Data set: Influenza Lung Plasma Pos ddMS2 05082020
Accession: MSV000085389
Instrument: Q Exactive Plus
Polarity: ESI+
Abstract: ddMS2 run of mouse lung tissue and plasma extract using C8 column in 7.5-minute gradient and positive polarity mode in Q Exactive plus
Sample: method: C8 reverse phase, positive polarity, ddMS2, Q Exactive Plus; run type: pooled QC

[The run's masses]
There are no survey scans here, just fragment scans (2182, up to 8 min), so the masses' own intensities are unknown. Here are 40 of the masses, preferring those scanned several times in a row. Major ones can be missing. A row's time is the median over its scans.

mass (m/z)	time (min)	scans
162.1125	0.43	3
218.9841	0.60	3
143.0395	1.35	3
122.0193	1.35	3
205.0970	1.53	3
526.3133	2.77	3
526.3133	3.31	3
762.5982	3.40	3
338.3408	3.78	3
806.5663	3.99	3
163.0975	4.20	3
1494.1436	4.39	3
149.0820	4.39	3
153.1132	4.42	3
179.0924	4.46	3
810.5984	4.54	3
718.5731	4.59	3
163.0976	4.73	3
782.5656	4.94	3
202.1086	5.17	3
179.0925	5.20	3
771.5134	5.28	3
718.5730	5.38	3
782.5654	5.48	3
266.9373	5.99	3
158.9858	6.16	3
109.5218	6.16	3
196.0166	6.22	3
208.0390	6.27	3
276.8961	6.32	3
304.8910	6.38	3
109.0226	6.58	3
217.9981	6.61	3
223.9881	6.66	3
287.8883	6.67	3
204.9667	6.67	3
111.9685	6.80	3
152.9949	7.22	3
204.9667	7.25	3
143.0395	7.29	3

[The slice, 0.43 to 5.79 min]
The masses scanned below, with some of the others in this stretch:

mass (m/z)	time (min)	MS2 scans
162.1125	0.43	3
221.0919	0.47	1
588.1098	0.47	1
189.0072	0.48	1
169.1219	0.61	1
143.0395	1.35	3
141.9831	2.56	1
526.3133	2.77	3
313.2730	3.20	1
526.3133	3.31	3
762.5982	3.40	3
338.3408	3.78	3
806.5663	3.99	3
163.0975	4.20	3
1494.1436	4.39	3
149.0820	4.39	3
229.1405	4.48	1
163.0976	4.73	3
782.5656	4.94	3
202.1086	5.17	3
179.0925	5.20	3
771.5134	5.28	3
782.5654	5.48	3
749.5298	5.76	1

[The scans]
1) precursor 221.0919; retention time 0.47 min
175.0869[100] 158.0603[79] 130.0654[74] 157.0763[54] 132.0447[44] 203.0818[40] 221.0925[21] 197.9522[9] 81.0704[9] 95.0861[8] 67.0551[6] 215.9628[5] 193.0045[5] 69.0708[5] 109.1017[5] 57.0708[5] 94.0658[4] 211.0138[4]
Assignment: Losses from the precursor: H2O to 203.0818, CH2O2 to 175.0869, CH2O2 + H2O to 157.0763. Assigned product ions: 175.0869 C10H11N2O+, 158.0603 C10H8NO+, 157.0763 C10H9N2+, 130.0654 C9H8N+. [M+H]+ of C11H12N2O3; best candidate, uncertain: Oxindolylalanine, NC(CC1C(=O)Nc2ccccc21)C(=O)O.
Structure candidates for C11H12N2O3 [M+H]+, most likely first: Oxindolylalanine, NC(CC1C(=O)Nc2ccccc21)C(=O)O, p=61%; O=C(O)C1CC2c3ccccc3NOC2N1, p=4%; 2-(3-amino-2-oxo-3,4-dihydro-1H-quinolin-4-yl)acetic acid, NC1C(=O)Nc2ccccc2C1CC(=O)O, p=4%; O=C(O)C1CC2(O)c3ccccc3NC2N1, p=3%; not listed, p=28%

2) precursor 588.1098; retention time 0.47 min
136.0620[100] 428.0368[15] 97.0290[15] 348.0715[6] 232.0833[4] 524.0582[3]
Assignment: [M+H]+ of C17H27N5O14P2; probably CCOC1OC(COP(=O)(O)OP(=O)(O)OCC2OC(n3cnc4c(N)ncnc43)C(O)C2O)C(O)C1O or a near isomer.

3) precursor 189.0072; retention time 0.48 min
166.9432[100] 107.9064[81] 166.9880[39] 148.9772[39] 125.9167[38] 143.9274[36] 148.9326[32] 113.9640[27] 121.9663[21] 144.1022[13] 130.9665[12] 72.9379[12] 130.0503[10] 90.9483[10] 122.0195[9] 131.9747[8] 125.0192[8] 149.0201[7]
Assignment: Likely inorganic or metal-containing ion.

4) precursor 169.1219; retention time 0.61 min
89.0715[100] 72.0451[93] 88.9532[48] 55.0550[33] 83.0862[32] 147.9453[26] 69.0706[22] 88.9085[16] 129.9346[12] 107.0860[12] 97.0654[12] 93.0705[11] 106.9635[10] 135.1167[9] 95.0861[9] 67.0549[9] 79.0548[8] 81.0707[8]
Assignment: Best ion formula, uncertain: C10H17O2+. The call may need more than this one scan. Some main peaks are unassigned, so the spectrum may be mixed.

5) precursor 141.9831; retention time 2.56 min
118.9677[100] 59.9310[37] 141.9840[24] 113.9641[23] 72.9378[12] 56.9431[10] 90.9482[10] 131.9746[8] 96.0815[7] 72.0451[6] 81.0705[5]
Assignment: Likely inorganic or metal-containing ion.

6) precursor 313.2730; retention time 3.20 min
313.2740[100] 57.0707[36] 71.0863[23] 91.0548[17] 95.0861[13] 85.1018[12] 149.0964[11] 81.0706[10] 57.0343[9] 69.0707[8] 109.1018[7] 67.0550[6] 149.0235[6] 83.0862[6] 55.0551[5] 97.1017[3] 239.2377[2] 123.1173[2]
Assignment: Assigned ions: 95.0861 C7H11+, 91.0548 C7H7+, 71.0863 C5H11+, 57.0707 C4H9+. Likely the lipid MG 16:0 (C19H38O4, [M+H-H2O]+).

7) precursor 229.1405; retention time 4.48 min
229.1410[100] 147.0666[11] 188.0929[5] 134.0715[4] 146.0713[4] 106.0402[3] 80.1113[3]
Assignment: Likely magnesium adduct ion: MgC12H22ONa+.

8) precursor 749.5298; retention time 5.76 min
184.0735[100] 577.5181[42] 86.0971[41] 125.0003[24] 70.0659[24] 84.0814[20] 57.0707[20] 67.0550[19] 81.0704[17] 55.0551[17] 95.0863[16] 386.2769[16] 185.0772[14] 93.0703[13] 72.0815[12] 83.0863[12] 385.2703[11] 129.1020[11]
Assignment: Low-mass fragments fit 86.0971 C5H12N+, 84.0814 C5H10N+, 70.0659 C4H8N+, 67.0550 C5H7+, 57.0707 C4H9+. Often a marker: 84.0814 (lysine or pipecolate immonium), 70.0659 (proline immonium); isomers are possible.

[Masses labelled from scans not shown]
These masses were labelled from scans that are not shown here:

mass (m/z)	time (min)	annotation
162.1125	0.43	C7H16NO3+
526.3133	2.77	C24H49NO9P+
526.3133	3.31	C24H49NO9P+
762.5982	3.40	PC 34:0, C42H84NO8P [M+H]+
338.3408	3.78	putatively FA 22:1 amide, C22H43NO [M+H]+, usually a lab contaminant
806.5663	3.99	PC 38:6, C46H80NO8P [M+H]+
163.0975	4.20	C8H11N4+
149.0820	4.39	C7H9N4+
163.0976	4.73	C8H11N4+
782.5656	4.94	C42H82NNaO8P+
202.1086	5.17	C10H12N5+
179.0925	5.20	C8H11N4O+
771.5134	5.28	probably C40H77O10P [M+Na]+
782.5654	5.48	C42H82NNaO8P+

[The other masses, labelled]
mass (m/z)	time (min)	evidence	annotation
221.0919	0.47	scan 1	tentatively Oxindolylalanine, C11H12N2O3 [M+H]+
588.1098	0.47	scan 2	likely CCOC1OC(COP(=O)(O)OP(=O)(O)OCC2OC(n3cnc4c(N)ncnc43)C(O)C2O)C(O)C1O or an isomer, C17H27N5O14P2 [M+H]+
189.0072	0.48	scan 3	probably an inorganic or metal-containing ion
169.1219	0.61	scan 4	tentatively C10H17O2+ (the spectrum may be mixed)
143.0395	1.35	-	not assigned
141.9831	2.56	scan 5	probably an inorganic or metal-containing ion
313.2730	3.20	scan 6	likely MG 16:0, C19H38O4 [M+H-H2O]+
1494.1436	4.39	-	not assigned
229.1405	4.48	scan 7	probably a magnesium adduct ion
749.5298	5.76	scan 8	not assigned